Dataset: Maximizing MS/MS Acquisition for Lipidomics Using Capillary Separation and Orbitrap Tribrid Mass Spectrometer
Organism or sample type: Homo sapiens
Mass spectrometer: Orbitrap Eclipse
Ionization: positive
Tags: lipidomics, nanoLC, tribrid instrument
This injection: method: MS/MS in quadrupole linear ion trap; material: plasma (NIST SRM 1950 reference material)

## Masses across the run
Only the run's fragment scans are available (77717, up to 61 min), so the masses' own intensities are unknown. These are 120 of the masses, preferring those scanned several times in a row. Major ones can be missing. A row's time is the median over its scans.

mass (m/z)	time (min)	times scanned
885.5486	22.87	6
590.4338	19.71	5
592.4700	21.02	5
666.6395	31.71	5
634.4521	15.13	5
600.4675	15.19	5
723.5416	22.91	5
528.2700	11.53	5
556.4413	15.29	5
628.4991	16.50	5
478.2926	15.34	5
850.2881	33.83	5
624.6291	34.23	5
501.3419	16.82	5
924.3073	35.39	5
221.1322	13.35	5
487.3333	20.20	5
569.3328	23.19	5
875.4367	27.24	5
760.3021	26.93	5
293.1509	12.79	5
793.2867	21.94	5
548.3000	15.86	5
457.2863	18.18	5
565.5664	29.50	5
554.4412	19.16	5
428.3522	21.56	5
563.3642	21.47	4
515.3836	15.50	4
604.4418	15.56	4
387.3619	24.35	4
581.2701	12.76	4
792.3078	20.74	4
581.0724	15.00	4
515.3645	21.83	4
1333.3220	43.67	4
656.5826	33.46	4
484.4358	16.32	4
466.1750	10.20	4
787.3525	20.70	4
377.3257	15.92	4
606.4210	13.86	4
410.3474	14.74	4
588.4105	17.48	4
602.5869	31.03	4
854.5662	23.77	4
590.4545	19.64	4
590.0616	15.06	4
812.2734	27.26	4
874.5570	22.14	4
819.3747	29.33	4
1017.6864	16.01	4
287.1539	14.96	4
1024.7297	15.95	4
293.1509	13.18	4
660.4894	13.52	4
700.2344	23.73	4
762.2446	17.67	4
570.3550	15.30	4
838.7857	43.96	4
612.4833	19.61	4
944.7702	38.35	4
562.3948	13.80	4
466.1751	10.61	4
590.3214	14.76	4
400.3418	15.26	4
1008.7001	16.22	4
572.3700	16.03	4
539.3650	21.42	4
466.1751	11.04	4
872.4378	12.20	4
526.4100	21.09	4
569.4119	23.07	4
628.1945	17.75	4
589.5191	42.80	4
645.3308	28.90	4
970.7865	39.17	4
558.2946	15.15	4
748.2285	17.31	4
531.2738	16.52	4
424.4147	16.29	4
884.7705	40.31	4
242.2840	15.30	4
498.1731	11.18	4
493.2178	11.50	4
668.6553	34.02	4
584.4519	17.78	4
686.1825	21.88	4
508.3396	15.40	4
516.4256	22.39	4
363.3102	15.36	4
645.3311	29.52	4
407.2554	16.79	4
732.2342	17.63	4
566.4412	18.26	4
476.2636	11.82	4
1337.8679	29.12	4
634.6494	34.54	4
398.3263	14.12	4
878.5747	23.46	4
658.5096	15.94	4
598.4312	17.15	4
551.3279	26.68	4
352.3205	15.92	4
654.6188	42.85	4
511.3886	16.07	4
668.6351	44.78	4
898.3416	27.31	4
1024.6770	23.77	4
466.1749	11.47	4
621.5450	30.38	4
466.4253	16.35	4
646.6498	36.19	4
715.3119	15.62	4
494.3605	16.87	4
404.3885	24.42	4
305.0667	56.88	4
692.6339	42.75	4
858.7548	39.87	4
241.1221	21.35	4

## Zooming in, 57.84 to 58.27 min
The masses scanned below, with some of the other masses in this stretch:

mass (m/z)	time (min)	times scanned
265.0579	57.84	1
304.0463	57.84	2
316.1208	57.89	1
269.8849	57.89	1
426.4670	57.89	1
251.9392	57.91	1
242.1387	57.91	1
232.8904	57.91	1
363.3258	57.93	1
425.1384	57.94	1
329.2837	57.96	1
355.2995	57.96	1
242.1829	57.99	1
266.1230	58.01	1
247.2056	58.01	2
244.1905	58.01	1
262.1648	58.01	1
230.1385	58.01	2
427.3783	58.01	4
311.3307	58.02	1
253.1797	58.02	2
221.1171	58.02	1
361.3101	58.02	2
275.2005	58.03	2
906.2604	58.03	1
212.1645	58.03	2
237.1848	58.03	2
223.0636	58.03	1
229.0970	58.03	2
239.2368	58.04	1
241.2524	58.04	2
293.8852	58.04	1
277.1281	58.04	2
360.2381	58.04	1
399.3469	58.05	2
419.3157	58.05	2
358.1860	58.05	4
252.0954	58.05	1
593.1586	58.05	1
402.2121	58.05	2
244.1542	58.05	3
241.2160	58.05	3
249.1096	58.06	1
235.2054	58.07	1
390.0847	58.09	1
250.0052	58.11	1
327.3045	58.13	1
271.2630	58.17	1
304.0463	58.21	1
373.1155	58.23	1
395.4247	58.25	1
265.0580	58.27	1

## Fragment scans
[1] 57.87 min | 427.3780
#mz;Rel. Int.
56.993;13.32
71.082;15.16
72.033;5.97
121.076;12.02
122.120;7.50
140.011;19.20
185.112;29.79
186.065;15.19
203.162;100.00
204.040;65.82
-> Ion formula C26H51O4+; adduct and structure open. A better scan would help confirm this. Some main peaks are unassigned, so the spectrum may be mixed.

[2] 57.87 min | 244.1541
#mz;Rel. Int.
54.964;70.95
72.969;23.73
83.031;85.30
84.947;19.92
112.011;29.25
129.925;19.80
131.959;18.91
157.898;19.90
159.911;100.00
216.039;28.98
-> Best ion formula, uncertain: C12H22NO4+. A better scan would help confirm this. Some main peaks are unassigned, so the spectrum may be mixed.

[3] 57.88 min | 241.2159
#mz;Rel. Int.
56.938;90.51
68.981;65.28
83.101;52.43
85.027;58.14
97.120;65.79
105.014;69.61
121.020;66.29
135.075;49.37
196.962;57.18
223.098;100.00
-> Formula: undetermined. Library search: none.

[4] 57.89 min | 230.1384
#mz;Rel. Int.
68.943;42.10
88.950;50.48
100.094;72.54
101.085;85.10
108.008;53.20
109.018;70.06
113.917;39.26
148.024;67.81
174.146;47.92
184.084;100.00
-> Best ion formula, uncertain: C11H20NO4+. Some main peaks are unassigned, so the spectrum may be mixed.

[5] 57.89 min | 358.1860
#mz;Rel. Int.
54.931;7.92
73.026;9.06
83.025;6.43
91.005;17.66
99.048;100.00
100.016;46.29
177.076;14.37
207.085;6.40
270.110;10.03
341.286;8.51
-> Best ion formula, uncertain: C17H28NO7+. Some main peaks are unassigned, so the spectrum may be mixed.

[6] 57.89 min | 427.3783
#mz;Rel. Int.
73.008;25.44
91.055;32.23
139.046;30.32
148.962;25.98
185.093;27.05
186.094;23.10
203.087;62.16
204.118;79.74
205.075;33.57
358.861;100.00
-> Ion formula C26H51O4+; adduct and structure open. A better scan would help confirm this. Some main peaks are unassigned, so the spectrum may be mixed.

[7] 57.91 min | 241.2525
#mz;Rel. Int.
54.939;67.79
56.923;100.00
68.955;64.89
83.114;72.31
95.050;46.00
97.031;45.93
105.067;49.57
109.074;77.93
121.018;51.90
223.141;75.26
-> Best ion formula, uncertain: C16H33O+. Some main peaks are unassigned, so the spectrum may be mixed.

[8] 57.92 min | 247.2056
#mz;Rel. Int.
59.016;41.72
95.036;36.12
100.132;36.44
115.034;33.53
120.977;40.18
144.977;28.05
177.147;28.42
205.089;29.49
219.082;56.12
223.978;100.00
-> Formula: undetermined. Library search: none.

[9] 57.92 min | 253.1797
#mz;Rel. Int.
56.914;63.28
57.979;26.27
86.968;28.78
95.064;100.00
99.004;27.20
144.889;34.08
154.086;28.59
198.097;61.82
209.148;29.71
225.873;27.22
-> Best ion formula, uncertain: C15H25O3+. A better scan would help confirm this. Some main peaks are unassigned, so the spectrum may be mixed.

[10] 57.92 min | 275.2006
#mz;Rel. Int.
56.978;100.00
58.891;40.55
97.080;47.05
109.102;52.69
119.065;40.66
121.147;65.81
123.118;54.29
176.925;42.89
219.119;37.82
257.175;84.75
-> Best ion formula, uncertain: C18H27O2+. Some main peaks are unassigned, so the spectrum may be mixed.

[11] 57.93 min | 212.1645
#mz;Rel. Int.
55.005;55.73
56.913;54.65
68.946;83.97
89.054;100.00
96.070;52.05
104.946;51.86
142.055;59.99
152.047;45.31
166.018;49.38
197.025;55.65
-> Best ion formula, uncertain: C12H22NO2+.

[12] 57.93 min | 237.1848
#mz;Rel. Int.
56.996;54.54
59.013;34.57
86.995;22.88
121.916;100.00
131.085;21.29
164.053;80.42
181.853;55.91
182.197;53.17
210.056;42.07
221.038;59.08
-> Best ion formula, uncertain: C15H25O2+. Some main peaks are unassigned, so the spectrum may be mixed.

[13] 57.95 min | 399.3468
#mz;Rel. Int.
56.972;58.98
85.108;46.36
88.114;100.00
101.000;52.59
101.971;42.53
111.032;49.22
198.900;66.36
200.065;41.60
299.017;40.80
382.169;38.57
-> Best ion formula, uncertain: C24H47O4+. Some main peaks are unassigned, so the spectrum may be mixed.

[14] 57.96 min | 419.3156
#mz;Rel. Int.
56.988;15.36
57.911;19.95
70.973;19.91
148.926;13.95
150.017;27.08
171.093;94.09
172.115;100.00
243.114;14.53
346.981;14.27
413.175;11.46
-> Best ion formula, uncertain: C26H43O4+. A better scan would help confirm this. Some main peaks are unassigned, so the spectrum may be mixed.

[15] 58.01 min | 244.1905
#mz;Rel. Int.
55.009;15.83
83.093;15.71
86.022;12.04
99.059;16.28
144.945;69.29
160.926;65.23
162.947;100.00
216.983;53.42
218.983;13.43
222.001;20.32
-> Best ion formula, uncertain: C13H26NO3+. Some main peaks are unassigned, so the spectrum may be mixed.

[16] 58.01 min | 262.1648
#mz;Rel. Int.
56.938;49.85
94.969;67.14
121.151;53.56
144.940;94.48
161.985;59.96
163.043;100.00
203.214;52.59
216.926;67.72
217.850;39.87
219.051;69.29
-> Best ion formula, uncertain: C12H24NO5+. This ion alone may not settle the call. Some main peaks are unassigned, so the spectrum may be mixed.

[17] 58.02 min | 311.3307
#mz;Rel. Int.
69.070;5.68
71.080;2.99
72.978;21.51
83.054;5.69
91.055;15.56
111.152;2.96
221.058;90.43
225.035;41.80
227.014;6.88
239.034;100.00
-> Likely siloxane background ion. A better scan would help confirm this.

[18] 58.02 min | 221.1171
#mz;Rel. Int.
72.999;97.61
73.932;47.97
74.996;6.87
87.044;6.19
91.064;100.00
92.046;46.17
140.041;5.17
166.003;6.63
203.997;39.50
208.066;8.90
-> Best ion formula, uncertain: C13H17O3+. A better scan would help confirm this. Some main peaks are unassigned, so the spectrum may be mixed.

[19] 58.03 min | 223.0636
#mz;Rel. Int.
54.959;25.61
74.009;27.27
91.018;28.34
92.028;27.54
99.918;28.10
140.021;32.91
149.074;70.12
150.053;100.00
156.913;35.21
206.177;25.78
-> Formula: undetermined. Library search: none.

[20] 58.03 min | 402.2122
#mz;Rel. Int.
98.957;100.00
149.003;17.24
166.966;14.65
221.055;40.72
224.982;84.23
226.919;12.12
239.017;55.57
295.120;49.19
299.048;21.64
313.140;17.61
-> Best ion formula, uncertain: C19H32NO8+. A better scan would help confirm this. Some main peaks are unassigned, so the spectrum may be mixed.

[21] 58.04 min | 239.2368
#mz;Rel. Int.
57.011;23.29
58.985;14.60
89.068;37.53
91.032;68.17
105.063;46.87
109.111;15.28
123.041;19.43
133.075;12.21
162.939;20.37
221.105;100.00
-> Formula: undetermined. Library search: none.

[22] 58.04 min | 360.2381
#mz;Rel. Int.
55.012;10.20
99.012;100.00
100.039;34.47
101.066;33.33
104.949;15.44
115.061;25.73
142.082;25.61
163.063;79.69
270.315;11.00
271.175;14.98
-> Best ion formula, uncertain: C18H34NO6+. Some main peaks are unassigned, so the spectrum may be mixed.

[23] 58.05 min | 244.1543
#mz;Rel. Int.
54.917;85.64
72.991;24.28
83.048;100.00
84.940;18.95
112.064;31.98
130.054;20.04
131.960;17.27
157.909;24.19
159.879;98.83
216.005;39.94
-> Best ion formula, uncertain: C12H22NO4+. Some main peaks are unassigned, so the spectrum may be mixed.

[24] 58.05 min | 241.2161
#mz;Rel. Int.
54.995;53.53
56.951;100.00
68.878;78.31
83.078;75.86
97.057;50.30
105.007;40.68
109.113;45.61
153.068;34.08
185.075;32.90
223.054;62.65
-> Best ion formula, uncertain: C15H29O2+. Some main peaks are unassigned, so the spectrum may be mixed.

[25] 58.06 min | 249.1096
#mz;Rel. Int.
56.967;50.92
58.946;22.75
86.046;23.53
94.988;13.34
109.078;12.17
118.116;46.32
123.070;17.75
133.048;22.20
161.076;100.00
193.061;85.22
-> Best ion formula, uncertain: C12H18NaO4+. This ion alone may not settle the call. Some main peaks are unassigned, so the spectrum may be mixed.

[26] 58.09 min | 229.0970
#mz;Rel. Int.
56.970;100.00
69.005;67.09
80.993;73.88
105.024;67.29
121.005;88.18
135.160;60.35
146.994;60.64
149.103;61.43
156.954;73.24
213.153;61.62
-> Formula: undetermined. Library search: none.

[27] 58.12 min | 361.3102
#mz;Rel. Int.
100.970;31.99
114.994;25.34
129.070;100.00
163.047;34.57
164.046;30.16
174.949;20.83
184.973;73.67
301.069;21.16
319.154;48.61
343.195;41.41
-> Formula: undetermined. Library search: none.

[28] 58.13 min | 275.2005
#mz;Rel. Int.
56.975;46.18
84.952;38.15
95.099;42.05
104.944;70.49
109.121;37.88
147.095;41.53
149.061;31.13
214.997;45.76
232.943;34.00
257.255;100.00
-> Best ion formula, uncertain: C18H27O2+. Some main peaks are unassigned, so the spectrum may be mixed.

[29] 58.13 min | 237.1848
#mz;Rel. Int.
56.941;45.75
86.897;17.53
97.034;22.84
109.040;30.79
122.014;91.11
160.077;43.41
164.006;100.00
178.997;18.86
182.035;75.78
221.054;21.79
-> Best ion formula, uncertain: C15H25O2+. Some main peaks are unassigned, so the spectrum may be mixed.

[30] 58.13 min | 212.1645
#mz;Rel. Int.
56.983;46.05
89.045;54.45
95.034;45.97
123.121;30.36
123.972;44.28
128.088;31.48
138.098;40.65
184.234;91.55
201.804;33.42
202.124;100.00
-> Best ion formula, uncertain: C12H22NO2+.

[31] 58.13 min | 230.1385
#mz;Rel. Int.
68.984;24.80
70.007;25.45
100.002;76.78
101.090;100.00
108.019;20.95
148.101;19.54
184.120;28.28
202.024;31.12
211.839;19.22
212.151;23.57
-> Best ion formula, uncertain: C11H20NO4+.

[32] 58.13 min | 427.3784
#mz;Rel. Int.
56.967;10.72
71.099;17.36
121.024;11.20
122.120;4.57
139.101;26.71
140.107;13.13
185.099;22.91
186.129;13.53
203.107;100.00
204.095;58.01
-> Ion formula C26H51O4+; adduct and structure open. A better scan would help confirm this.

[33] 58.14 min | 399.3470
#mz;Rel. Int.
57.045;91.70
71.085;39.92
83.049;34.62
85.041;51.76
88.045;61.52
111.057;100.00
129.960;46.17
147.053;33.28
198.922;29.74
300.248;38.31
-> Best ion formula, uncertain: C24H47O4+. Some main peaks are unassigned, so the spectrum may be mixed.

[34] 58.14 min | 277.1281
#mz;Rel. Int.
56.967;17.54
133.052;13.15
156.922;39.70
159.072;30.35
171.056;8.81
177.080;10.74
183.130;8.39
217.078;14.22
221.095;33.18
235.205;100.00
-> Formula: undetermined. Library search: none.

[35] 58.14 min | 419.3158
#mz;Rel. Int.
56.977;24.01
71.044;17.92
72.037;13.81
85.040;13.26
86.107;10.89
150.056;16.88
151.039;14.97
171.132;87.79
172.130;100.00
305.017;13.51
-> Best ion formula, uncertain: C26H43O4+. Some main peaks are unassigned, so the spectrum may be mixed.

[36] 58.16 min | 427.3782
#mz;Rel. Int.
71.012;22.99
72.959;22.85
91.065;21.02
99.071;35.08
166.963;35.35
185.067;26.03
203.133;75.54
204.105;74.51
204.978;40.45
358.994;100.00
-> Ion formula C26H51O4+; adduct and structure open. A better scan would help confirm this. Some main peaks are unassigned, so the spectrum may be mixed.

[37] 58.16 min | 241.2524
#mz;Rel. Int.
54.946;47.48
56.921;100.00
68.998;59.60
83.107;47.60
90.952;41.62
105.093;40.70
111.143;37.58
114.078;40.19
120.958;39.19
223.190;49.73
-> Best ion formula, uncertain: C16H33O+. Some main peaks are unassigned, so the spectrum may be mixed.

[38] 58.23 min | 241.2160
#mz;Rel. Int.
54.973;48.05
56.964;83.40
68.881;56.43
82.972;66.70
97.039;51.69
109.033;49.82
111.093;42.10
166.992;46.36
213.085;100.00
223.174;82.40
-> Formula: undetermined. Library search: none.

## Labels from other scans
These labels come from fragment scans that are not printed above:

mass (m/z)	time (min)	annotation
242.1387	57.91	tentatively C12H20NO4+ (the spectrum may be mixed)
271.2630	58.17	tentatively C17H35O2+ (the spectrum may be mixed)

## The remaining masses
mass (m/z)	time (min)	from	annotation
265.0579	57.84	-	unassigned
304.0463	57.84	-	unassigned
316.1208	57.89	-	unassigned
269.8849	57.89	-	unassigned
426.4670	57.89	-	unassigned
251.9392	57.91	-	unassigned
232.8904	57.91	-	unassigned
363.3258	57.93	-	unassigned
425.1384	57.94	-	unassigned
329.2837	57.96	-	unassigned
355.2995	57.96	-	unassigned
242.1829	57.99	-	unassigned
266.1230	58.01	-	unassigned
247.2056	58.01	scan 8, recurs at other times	unassigned (perhaps background, or a peak's tail)
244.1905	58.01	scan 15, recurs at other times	tentatively C13H26NO3+ (the spectrum may be mixed) (perhaps background, or a peak's tail)
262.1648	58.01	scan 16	tentatively C12H24NO5+ (the spectrum may be mixed)
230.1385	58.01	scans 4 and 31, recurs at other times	tentatively C11H20NO4+ (the spectrum may be mixed) (perhaps background, or a peak's tail)
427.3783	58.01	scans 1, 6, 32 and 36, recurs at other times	probably C26H51O4+ (the spectrum may be mixed) (perhaps background, or a peak's tail)
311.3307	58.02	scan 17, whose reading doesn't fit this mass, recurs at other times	unassigned (perhaps background, or a peak's tail)
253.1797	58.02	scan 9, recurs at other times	tentatively C15H25O3+ (the spectrum may be mixed) (perhaps background, or a peak's tail)
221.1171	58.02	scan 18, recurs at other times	tentatively C13H17O3+ (the spectrum may be mixed) (perhaps background, or a peak's tail)
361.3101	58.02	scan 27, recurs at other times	unassigned (perhaps background, or a peak's tail)
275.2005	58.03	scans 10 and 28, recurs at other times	tentatively C18H27O2+ (the spectrum may be mixed) (perhaps background, or a peak's tail)
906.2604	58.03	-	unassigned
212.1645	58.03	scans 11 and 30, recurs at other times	tentatively C12H22NO2+ (perhaps background, or a peak's tail)
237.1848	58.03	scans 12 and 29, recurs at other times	tentatively C15H25O2+ (the spectrum may be mixed) (perhaps background, or a peak's tail)
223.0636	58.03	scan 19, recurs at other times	unassigned (perhaps background, or a peak's tail)
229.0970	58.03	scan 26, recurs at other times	unassigned (perhaps background, or a peak's tail)
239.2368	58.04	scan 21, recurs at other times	unassigned (perhaps background, or a peak's tail)
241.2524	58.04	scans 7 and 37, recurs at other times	tentatively C16H33O+ (the spectrum may be mixed) (perhaps background, or a peak's tail)
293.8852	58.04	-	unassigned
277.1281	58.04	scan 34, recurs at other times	unassigned (perhaps background, or a peak's tail)
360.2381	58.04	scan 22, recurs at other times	tentatively C18H34NO6+ (the spectrum may be mixed) (perhaps background, or a peak's tail)
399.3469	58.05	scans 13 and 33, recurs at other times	tentatively C24H47O4+ (the spectrum may be mixed) (perhaps background, or a peak's tail)
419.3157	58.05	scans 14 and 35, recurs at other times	tentatively C26H43O4+ (the spectrum may be mixed) (perhaps background, or a peak's tail)
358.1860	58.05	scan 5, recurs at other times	tentatively C17H28NO7+ (the spectrum may be mixed) (perhaps background, or a peak's tail)
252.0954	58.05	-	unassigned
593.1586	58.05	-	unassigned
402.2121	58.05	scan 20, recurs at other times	tentatively C19H32NO8+ (the spectrum may be mixed) (perhaps background, or a peak's tail)
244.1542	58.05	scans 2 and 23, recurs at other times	tentatively C12H22NO4+ (the spectrum may be mixed) (perhaps background, or a peak's tail)
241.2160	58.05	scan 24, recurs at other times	tentatively C15H29O2+ (the spectrum may be mixed) (perhaps background, or a peak's tail)
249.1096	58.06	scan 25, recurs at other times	tentatively C12H18NaO4+ (the spectrum may be mixed) (perhaps background, or a peak's tail)
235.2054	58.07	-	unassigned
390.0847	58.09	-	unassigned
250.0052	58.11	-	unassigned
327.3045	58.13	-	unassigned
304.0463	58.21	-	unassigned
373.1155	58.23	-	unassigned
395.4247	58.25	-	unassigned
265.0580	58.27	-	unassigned